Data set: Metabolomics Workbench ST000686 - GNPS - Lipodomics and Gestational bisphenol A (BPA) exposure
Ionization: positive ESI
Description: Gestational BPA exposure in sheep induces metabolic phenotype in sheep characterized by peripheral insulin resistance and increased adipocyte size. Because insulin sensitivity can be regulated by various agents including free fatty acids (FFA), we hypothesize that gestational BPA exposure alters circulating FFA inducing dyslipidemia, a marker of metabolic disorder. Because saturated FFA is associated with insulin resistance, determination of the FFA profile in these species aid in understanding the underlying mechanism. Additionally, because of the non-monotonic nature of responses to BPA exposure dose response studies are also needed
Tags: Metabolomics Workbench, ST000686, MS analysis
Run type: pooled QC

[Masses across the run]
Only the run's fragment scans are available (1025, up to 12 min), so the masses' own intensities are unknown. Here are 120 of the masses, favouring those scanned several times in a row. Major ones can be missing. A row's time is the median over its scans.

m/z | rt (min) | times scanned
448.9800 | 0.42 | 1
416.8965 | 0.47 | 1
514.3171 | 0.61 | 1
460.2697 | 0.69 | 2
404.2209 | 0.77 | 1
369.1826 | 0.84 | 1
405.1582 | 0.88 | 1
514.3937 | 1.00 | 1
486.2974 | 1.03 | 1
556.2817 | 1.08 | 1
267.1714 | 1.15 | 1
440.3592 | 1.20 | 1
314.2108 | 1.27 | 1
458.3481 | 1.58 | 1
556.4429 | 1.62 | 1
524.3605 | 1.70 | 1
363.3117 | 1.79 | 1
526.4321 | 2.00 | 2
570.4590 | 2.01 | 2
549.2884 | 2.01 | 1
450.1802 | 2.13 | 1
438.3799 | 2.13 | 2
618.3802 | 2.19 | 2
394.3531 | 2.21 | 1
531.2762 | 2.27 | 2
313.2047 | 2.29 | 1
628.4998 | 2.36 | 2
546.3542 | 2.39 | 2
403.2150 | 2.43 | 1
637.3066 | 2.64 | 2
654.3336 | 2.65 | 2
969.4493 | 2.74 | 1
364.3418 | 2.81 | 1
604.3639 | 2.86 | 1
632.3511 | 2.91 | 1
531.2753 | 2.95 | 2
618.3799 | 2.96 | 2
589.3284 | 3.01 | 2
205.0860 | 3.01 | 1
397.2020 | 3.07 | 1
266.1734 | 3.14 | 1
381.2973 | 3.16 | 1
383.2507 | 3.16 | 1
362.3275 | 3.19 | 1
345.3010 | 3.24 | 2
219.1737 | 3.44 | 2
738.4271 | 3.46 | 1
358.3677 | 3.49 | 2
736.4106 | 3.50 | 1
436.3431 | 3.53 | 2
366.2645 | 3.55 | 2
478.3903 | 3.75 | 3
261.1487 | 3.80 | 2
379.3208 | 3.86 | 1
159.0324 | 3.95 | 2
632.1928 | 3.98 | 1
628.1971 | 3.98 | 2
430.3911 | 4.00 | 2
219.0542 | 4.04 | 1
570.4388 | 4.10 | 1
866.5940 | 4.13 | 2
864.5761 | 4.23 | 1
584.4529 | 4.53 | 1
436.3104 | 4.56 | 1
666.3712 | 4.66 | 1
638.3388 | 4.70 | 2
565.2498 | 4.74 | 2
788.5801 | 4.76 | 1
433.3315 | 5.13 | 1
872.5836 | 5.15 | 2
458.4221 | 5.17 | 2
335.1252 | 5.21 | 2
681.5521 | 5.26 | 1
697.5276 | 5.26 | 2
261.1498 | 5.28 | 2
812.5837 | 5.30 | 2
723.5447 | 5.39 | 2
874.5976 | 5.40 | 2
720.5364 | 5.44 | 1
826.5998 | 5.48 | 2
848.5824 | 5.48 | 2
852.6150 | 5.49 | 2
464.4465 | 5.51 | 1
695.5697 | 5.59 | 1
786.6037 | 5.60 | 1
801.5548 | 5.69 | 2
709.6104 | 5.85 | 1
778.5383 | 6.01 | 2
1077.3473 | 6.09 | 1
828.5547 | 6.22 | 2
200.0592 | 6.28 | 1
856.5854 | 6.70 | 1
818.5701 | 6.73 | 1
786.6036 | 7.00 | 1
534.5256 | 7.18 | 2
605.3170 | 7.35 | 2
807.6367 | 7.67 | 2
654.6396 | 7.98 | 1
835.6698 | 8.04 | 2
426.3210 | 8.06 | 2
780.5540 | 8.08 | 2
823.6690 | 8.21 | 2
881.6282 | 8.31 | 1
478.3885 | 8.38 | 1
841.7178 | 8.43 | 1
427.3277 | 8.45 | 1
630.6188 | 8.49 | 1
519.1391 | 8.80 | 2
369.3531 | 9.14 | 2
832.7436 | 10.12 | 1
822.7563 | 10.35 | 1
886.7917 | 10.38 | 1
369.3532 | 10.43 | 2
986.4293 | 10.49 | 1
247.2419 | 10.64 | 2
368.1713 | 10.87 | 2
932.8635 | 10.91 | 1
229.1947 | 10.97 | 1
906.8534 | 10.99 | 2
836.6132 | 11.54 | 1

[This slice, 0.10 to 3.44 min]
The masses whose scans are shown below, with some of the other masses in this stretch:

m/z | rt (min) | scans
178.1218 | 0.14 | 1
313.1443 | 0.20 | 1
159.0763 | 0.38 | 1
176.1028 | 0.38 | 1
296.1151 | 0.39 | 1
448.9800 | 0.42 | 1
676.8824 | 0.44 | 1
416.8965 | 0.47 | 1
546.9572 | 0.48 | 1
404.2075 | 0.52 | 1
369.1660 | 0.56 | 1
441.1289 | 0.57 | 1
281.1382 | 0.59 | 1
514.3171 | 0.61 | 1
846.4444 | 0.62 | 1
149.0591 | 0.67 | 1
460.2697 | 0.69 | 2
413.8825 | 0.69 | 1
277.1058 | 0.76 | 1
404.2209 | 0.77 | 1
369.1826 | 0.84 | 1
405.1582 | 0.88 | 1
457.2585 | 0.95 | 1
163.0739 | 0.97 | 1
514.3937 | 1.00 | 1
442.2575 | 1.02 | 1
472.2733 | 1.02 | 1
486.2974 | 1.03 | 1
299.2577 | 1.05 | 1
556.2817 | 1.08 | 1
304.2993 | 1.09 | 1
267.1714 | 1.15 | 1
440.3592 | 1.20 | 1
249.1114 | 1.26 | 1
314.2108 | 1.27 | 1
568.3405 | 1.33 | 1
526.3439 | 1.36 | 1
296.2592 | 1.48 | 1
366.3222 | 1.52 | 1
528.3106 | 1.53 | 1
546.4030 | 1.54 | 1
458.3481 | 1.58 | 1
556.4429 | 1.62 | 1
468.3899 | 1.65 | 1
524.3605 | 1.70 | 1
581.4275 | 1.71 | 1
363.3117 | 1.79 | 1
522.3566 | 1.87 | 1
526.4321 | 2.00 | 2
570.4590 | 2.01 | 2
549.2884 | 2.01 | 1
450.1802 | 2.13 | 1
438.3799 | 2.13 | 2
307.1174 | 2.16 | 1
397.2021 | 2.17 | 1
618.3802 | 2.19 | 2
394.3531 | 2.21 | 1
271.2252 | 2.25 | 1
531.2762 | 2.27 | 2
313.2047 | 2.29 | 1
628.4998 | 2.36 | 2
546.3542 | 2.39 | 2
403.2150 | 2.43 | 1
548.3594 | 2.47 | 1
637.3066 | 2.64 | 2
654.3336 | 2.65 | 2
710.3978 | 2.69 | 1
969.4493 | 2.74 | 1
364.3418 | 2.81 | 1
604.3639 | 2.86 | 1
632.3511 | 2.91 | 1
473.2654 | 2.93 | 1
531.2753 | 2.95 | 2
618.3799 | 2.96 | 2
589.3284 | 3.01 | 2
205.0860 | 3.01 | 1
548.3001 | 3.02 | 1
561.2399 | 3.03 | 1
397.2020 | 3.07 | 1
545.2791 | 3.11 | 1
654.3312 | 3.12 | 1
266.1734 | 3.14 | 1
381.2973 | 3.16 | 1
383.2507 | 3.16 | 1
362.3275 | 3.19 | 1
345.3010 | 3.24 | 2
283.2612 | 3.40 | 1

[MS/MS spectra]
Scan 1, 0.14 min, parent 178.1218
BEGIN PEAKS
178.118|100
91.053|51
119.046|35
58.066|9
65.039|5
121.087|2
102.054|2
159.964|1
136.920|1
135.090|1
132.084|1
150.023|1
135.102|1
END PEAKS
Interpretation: Low-mass fragments fit 65.039 C5H5+, 58.066 C3H8N+.

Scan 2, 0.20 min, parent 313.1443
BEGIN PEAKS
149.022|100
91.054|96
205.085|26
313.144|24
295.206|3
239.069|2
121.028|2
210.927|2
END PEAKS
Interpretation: [M+H]+ of C19H20O4: Benzyl butyl phthalate, CCCCOC(=O)c1ccccc1C(=O)OCc1ccccc1, or an isomer much like it. Estimated probability 0.96. Class: Benzene and substituted derivatives.
Possible structures for C19H20O4 [M+H]+ (probability):
- Benzyl butyl phthalate, CCCCOC(=O)c1ccccc1C(=O)OCc1ccccc1 42%
- other 58%
Peak formulas, by exact mass:
- 313.144 = C19H21O4+ precursor
- 205.085 = C12H13O3+
- 149.022 = C8H5O3+
- 91.054 = C7H7+

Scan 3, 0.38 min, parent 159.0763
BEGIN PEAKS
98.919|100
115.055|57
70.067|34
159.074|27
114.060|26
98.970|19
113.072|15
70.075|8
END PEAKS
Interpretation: C6H11N2O3+; most likely C6H10N2O3 as [M+H]+. No structure assigned.

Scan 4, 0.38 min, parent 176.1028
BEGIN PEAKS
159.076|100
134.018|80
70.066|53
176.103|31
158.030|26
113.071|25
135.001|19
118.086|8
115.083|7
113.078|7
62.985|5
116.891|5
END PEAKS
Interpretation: [M+H]+ of C6H13N3O3, probably Citrulline, NC(=O)NCCCC(N)C(=O)O. Estimated probability 0.73. Class: Carboxylic acids and derivatives.
Possible structures for C6H13N3O3 [M+H]+ (probability):
- Citrulline, NC(=O)NCCCC(N)C(=O)O 73%
- other 27%
Peak formulas, by exact mass:
- 176.103 = C6H14N3O3+ precursor
- 159.076 = C6H11N2O3+ (loss of NH3)
- 118.086 = C5H12NO2+ (loss of CH2N2O)
- 113.071 = C5H9N2O+ (loss of CH5NO2)
- 70.066 = C4H8N+

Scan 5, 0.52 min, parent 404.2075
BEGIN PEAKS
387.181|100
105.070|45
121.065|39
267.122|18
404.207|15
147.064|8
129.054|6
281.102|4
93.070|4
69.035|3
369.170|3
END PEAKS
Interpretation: C22H30NO6+; most likely C22H26O6 as [M+NH4]+. No structure assigned. Estimated probability 0.99.
Possible structures for C22H26O6 [M+NH4]+ (probability):
- Cc1ccc(C2OC3COC(c4ccc(C)cc4)OC3C(C(O)CO)O2)cc1 47%
- Cc1cccc(C2OC3COC(c4cccc(C)c4)OC3C(C(O)CO)O2)c1 6%
- Cc1ccccc1C1OC2COC(c3ccccc3C)OC2C(C(O)CO)O1 5%
- Cc1ccc(C2OCC(C3OC(c4ccc(C)cc4)OC3C(O)CO)O2)cc1 4%
- other 38%
Peak formulas, by exact mass:
- 404.207 = C22H30NO6+ precursor
- 387.181 = C22H27O6+ (loss of NH3)
- 267.122 = C14H19O5+
- 147.064 = C6H11O4+
- 129.054 = C6H9O3+
- 121.065 = C8H9O+
- 105.070 = C8H9+

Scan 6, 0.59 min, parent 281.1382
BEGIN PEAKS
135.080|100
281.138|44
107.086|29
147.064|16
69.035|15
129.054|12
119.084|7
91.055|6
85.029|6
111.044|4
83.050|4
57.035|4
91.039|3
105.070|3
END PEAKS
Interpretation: Ion formula C15H21O5+; adduct and structure open. Estimated probability 1.00.
Possible structures for C15H22O6 [M+H-H2O]+ (probability):
- Cc1ccc(C2OC(CO)C(O)C(C(O)CO)O2)cc1C 27%
- Cc1ccc(C2OCC(O)C(C(O)C(O)CO)O2)cc1C 9%
- Cc1ccc(C2OCC(O)C(C(O)C(O)CO)O2)c(C)c1 7%
- other 57%
Peak formulas, by exact mass:
- 281.138 = C15H21O5+ precursor
- 147.064 = C6H11O4+
- 135.080 = C9H11O+
- 129.054 = C6H9O3+
- 119.084 = C9H11+
- 111.044 = C6H7O2+
- 107.086 = C8H11+
- 91.055 = C7H7+
- 85.029 = C4H5O2+
- 83.050 = C5H7O+

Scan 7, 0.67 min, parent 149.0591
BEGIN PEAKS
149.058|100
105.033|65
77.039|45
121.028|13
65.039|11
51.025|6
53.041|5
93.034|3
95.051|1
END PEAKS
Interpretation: Ion formula C9H9O2+; adduct and structure open. Estimated probability 1.00.
Peak formulas, by exact mass:
- 149.058 = C9H9O2+ precursor
- 121.028 = C7H5O2+ (loss of C2H4)
- 105.033 = C7H5O+ (loss of C2H4O)
- 93.034 = C6H5O+ (loss of C3H4O)
- 77.039 = C6H5+ (loss of C3H4O2)
- 65.039 = C5H5+ (loss of C4H4O2)

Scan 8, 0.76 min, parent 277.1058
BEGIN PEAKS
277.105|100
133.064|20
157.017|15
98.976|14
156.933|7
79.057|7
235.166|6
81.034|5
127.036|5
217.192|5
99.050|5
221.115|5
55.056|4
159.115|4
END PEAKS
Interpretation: Tentative composition C10H17N2O7+. This spectrum alone may not be enough to confirm it.

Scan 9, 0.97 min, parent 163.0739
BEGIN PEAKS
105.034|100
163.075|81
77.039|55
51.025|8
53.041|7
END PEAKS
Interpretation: Ion formula C10H11O2+; adduct and structure open. Estimated probability 1.00.
Possible structures (probability):
- Allyl benzoate, C=CCOC(=O)c1ccccc1 as [M+H]+ 32%
- Benzoylacetone, CC(=O)CC(=O)c1ccccc1 as [M+H]+ 7%
- cyclopropyl benzoate, O=C(OC1CC1)c1ccccc1 as [M+H]+ 4%
- 3-hydroxypropyl benzoate, O=C(OCCCO)c1ccccc1 as [M+H-H2O]+ 3%
- 2-hydroxypropyl benzoate, CC(O)COC(=O)c1ccccc1 as [M+H-H2O]+ 3%
- other 51%
Peak formulas, by exact mass:
- 163.075 = C10H11O2+ precursor
- 105.034 = C7H5O+ (loss of C3H6O)
- 77.039 = C6H5+ (loss of C4H6O2)

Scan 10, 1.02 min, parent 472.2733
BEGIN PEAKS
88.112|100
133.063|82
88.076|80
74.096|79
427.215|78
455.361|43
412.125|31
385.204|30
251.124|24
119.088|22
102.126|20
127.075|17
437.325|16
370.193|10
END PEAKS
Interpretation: Losses from the precursor: C2H7N to 427.215. Low-mass fragments fit 102.126 C6H16N+, 88.112 C5H14N+, 88.076 C4H10NO+, 74.096 C4H12N+.

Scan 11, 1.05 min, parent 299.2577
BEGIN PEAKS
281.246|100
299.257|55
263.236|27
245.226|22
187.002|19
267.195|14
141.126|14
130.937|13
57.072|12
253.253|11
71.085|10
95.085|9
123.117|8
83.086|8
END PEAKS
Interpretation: Ion formula C18H35O3+; adduct and structure open. Estimated probability 1.00. Class: Fatty Acyls.
Peak formulas, by exact mass:
- 299.257 = C18H35O3+ precursor
- 281.246 = C18H33O2+ (loss of H2O)
- 263.236 = C18H31O+ (loss of 2 H2O)
- 253.253 = C17H33O+ (loss of CH2O2)
- 245.226 = C18H29+ (loss of 3 H2O)
- 141.126 = C9H17O+
- 123.117 = C9H15+
- 95.085 = C7H11+
- 83.086 = C6H11+
- 71.085 = C5H11+

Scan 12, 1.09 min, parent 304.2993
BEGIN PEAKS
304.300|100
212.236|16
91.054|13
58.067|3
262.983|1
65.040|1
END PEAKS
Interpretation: [M]+ of C21H38N: Benzododecinium, CCCCCCCCCCCC[N+](C)(C)Cc1ccccc1, or an isomer much like it. Estimated probability 0.96. Class: Benzene and substituted derivatives.
Peak formulas, by exact mass:
- 304.300 = C21H38N+ precursor
- 212.236 = C14H30N+ (loss of C7H8)
- 91.054 = C7H7+

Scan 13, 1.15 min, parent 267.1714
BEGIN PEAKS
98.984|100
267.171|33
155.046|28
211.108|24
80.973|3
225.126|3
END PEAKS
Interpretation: C12H27O4P, seen as [M+H]+; assigned to Tributyl phosphate, CCCCOP(=O)(OCCCC)OCCCC. Estimated probability 0.92. Class: Organic phosphoric acids and derivatives.
Possible structures for C12H27O4P [M+H]+ (probability):
- Tributyl phosphate, CCCCOP(=O)(OCCCC)OCCCC 92%
- other 8%
Peak formulas, by exact mass:
- 267.171 = C12H28O4P+ precursor
- 211.108 = C8H20O4P+ (loss of C4H8)
- 155.046 = C4H12O4P+
- 98.984 = H4O4P+

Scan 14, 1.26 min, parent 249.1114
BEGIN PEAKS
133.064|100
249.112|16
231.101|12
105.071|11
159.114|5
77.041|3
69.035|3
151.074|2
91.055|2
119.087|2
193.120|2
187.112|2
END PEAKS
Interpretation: Ion formula C14H17O4+; adduct and structure open. Estimated probability 1.00.
Peak formulas, by exact mass:
- 249.112 = C14H17O4+ precursor
- 231.101 = C14H15O3+ (loss of H2O)
- 133.064 = C9H9O+
- 105.071 = C8H9+

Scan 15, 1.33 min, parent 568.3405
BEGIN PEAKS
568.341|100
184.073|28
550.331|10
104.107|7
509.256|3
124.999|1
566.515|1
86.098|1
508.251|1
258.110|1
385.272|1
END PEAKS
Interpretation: Lipid: LPC 22:6 (C30H50NO7P, [M+H]+).
Peak formulas, by exact mass:
- 568.341 = C30H51NO7P+ precursor
- 550.331 = C30H49NO6P+ (loss of H2O)
- 184.073 = C5H15NO4P+
- 124.999 = C2H6O4P+
- 104.107 = C5H14NO+

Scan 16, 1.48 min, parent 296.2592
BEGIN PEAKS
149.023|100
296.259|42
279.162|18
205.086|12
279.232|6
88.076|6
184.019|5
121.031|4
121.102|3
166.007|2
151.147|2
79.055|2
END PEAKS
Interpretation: Tentative composition C18H34NO2+. This spectrum alone may not be enough to confirm it. Much of the strong signal is not assigned to this ion.

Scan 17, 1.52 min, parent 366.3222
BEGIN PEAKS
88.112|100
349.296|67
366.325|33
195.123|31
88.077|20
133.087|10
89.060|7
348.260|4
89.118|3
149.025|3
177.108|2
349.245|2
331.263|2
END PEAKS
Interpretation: Tentative composition C19H44NO5+. Estimated probability 0.55.
Peak formulas, by exact mass:
- 349.296 = C19H41O5+ (loss of NH3)
- 195.123 = C8H19O5+

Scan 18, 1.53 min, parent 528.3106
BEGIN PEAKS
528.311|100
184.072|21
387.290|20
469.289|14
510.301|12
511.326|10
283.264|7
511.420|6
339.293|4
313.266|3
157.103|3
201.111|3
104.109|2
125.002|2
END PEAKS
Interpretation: Tentative composition C27H47NO7P+. Estimated probability 0.77. Class: Glycerophospholipids. This scan alone may not settle the call.
Peak formulas, by exact mass:
- 528.311 = C27H47NO7P+ precursor
- 510.301 = C27H45NO6P+ (loss of H2O)
- 387.290 = C25H39O3+
- 283.264 = C18H35O2+
- 201.111 = C10H17O4+
- 184.072 = C5H15NO4P+

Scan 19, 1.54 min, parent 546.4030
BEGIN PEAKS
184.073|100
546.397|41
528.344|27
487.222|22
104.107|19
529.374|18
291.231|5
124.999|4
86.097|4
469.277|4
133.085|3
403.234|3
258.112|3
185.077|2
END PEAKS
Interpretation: Losses from the precursor: NH3 to 529.374. Low-mass fragments fit 104.107 C5H14NO+. Commonly read as 104.107 (choline), though other structures fit.

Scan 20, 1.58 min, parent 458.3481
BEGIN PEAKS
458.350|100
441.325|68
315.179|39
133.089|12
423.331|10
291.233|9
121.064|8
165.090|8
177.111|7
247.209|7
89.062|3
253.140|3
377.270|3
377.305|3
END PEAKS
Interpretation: C25H48NO6+; most likely C25H44O6 as [M+NH4]+. No structure assigned.

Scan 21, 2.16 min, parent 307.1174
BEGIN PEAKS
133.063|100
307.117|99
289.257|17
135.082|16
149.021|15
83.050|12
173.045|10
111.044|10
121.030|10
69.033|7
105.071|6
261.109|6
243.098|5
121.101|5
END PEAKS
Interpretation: Ion formula C16H19O6+; adduct and structure open. This scan alone may not settle the call. Estimated probability 0.95.
Peak formulas, by exact mass:
- 307.117 = C16H19O6+ precursor
- 173.045 = C7H9O5+
- 133.063 = C9H9O+
- 121.101 = C9H13+
- 111.044 = C6H7O2+
- 105.071 = C8H9+
- 83.050 = C5H7O+
- 69.033 = C4H5O+

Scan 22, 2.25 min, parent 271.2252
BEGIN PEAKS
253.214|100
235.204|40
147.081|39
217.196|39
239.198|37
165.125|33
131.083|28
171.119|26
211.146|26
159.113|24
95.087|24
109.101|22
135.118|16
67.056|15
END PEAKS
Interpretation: Tentative composition C16H31O3+. This scan alone may not settle the call. Estimated probability 0.75.
Peak formulas, by exact mass:
- 253.214 = C16H29O2+ (loss of H2O)
- 239.198 = C15H27O2+ (loss of CH4O)
- 235.204 = C16H27O+ (loss of 2 H2O)
- 217.196 = C16H25+ (loss of 3 H2O)
- 109.101 = C8H13+
- 95.087 = C7H11+

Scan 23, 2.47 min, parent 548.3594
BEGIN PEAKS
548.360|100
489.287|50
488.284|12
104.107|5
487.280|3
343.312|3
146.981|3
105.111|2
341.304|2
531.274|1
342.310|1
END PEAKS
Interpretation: Tentative composition C26H54NNaO7P+. The selected precursor is its M+2 isotope peak.

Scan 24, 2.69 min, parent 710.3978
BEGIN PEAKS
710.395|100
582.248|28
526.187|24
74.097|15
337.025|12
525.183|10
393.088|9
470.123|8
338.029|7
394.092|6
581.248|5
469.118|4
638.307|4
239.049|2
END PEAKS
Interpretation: Low-mass fragments fit 74.097 C4H12N+.

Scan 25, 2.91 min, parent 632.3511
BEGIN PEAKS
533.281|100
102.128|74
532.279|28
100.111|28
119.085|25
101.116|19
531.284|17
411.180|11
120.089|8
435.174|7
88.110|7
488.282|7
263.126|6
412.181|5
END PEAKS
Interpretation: Low-mass fragments fit 102.128 C6H16N+, 100.111 C6H14N+.

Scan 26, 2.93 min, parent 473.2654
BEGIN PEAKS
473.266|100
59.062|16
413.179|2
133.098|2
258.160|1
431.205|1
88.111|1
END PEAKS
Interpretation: Formula candidates: C26H37N2O6+, score 0.14. Low-mass fragments fit 59.062 C2H7N2+.

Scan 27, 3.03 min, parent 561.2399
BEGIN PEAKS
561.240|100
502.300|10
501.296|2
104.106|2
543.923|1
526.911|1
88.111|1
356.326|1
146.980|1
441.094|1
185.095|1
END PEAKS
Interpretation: Low-mass fragments fit 104.106 C5H14NO+, 88.111 C5H14N+. Commonly read as 104.106 (choline), though other structures fit.

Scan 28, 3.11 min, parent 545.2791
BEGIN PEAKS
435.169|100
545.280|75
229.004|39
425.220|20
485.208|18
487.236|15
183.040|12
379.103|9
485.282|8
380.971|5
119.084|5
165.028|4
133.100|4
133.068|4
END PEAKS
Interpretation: Formula candidates: C29H42N2O6P+, score 0.35.

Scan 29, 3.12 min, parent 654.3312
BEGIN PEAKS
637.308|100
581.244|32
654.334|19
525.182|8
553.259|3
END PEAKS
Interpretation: [M+NH4]+ of C33H50O8P2; best candidate, uncertain: CC(C)(C)c1ccc(OP2(=O)OCC3(CO2)COP(=O)(Oc2ccc(C(C)(C)C)cc2C(C)(C)C)OC3)c(C(C)(C)C)c1. Estimated probability 0.63.
Possible structures for C33H50O8P2 [M+NH4]+ (probability):
- CC(C)(C)c1ccc(OP2(=O)OCC3(CO2)COP(=O)(Oc2ccc(C(C)(C)C)cc2C(C)(C)C)OC3)c(C(C)(C)C)c1 63%
- other 37%
Peak formulas, by exact mass:
- 654.334 = C33H54NO8P2+ precursor
- 637.308 = C33H51O8P2+ (loss of NH3)
- 581.244 = C29H43O8P2+ (loss of C4H11N)
- 525.182 = C25H35O8P2+

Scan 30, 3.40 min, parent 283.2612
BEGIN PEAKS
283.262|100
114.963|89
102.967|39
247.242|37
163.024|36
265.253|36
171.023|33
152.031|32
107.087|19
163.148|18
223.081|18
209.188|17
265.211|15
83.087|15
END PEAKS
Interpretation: Ion formula C18H35O2+; adduct and structure open. This scan alone may not settle the call.

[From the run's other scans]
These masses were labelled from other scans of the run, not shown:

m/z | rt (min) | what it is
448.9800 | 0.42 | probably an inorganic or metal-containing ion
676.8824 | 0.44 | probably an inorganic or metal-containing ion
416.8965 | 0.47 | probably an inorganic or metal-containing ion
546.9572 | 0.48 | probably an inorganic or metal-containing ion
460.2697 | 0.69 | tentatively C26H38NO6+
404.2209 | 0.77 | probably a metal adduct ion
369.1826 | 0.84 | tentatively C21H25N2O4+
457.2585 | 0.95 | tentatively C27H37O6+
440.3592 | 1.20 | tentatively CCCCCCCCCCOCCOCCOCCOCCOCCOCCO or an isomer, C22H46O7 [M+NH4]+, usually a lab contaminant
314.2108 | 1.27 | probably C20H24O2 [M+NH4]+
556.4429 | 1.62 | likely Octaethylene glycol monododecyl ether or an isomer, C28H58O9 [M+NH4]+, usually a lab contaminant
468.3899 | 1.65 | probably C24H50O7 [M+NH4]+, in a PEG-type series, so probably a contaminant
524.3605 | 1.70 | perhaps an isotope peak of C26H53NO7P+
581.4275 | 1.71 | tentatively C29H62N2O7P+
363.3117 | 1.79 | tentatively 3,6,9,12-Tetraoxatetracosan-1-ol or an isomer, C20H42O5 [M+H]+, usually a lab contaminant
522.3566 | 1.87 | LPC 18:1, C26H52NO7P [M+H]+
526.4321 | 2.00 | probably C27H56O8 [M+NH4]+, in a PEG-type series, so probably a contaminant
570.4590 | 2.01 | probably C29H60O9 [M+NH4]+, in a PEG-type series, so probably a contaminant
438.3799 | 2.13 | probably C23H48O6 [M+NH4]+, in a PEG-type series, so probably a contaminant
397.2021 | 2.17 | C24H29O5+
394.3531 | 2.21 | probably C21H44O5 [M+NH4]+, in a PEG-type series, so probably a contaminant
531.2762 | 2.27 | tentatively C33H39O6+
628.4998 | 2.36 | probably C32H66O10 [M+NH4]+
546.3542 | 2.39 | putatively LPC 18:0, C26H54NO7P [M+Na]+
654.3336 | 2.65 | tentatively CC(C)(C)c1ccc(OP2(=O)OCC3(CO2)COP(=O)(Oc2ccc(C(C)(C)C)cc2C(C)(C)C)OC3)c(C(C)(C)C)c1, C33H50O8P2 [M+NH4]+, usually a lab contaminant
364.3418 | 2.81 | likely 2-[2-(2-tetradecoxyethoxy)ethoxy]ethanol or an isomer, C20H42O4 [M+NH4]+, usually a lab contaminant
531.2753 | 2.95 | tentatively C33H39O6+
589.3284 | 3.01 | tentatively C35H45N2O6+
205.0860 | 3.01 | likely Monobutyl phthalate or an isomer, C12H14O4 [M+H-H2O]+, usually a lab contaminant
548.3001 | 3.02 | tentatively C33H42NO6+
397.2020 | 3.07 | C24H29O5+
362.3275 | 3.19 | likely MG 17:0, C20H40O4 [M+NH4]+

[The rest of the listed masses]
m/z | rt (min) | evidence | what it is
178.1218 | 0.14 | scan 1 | unlabelled
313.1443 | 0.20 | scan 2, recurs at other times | Benzyl butyl phthalate or an isomer, C19H20O4 [M+H]+, usually a lab contaminant (perhaps background, or a peak's tail)
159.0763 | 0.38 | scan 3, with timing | probably [M+H-NH3]+ of the molecule that gives 176.1028 (likely Citrulline)
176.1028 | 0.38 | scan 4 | likely Citrulline, C6H13N3O3 [M+H]+
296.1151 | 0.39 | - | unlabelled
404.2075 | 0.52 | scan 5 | probably C22H26O6 [M+NH4]+
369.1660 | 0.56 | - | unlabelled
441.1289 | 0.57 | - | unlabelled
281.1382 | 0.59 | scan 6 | C15H21O5+
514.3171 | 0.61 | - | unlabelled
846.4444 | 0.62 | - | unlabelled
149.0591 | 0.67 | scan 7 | C9H9O2+
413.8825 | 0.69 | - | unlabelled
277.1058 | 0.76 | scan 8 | tentatively C10H17N2O7+
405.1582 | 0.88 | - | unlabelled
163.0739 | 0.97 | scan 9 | C10H11O2+
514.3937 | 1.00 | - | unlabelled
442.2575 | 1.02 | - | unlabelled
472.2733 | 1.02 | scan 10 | unlabelled
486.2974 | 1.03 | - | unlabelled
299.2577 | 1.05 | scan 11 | C18H35O3+
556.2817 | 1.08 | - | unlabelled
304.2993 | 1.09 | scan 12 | Benzododecinium or an isomer, C21H38N [M]+, usually a lab contaminant
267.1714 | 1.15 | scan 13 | Tributyl phosphate, C12H27O4P [M+H]+, usually a lab contaminant
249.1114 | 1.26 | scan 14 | C14H17O4+
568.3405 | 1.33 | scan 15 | LPC 22:6, C30H50NO7P [M+H]+
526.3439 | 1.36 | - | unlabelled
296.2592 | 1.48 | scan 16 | tentatively C18H34NO2+ (the spectrum may be mixed)
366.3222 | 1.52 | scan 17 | tentatively C19H44NO5+
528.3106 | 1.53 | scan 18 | tentatively C27H47NO7P+
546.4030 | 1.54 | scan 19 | unlabelled
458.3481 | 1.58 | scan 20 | probably C25H44O6 [M+NH4]+
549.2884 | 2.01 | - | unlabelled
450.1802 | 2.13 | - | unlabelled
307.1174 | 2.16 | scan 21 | probably C16H19O6+
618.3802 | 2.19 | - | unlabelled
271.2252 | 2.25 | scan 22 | tentatively C16H31O3+
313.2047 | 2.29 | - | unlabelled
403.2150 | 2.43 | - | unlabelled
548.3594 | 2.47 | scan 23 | perhaps an isotope peak of C26H54NNaO7P+
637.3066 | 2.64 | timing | probably [M+H]+ of the molecule that gives 654.3336 (C33H50O8P2), usually a lab contaminant
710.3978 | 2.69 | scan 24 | unlabelled
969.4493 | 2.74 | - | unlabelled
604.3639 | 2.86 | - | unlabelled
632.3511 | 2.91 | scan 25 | unlabelled
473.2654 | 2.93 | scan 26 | unlabelled
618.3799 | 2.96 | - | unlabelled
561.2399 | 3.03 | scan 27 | unlabelled
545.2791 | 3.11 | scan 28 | unlabelled
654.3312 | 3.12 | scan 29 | tentatively CC(C)(C)c1ccc(OP2(=O)OCC3(CO2)COP(=O)(Oc2ccc(C(C)(C)C)cc2C(C)(C)C)OC3)c(C(C)(C)C)c1, C33H50O8P2 [M+NH4]+, usually a lab contaminant
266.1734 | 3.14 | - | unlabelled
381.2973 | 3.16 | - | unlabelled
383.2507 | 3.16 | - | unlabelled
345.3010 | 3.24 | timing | probably [M+H]+ of the molecule that gives 362.3275 (likely MG 17:0)
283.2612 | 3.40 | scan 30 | probably C18H35O2+

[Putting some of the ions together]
- At 0.38 min, 2 masses probably come from one molecule, likely Citrulline (C6H13N3O3): 176.1028 [M+H]+ and 159.0763 [M+H-NH3]+.
- At 2.65 min, 2 masses probably come from one molecule, tentatively CC(C)(C)c1ccc(OP2(=O)OCC3(CO2)COP(=O)(Oc2ccc(C(C)(C)C)cc2C(C)(C)C)OC3)c(C(C)(C)C)c1 (C33H50O8P2), usually a lab contaminant: 654.3336 [M+NH4]+ and 637.3066 [M+H]+.
- At 3.19 min, 2 masses probably come from one molecule, likely MG 17:0 (C20H40O4): 362.3275 [M+NH4]+ and 345.3010 [M+H]+.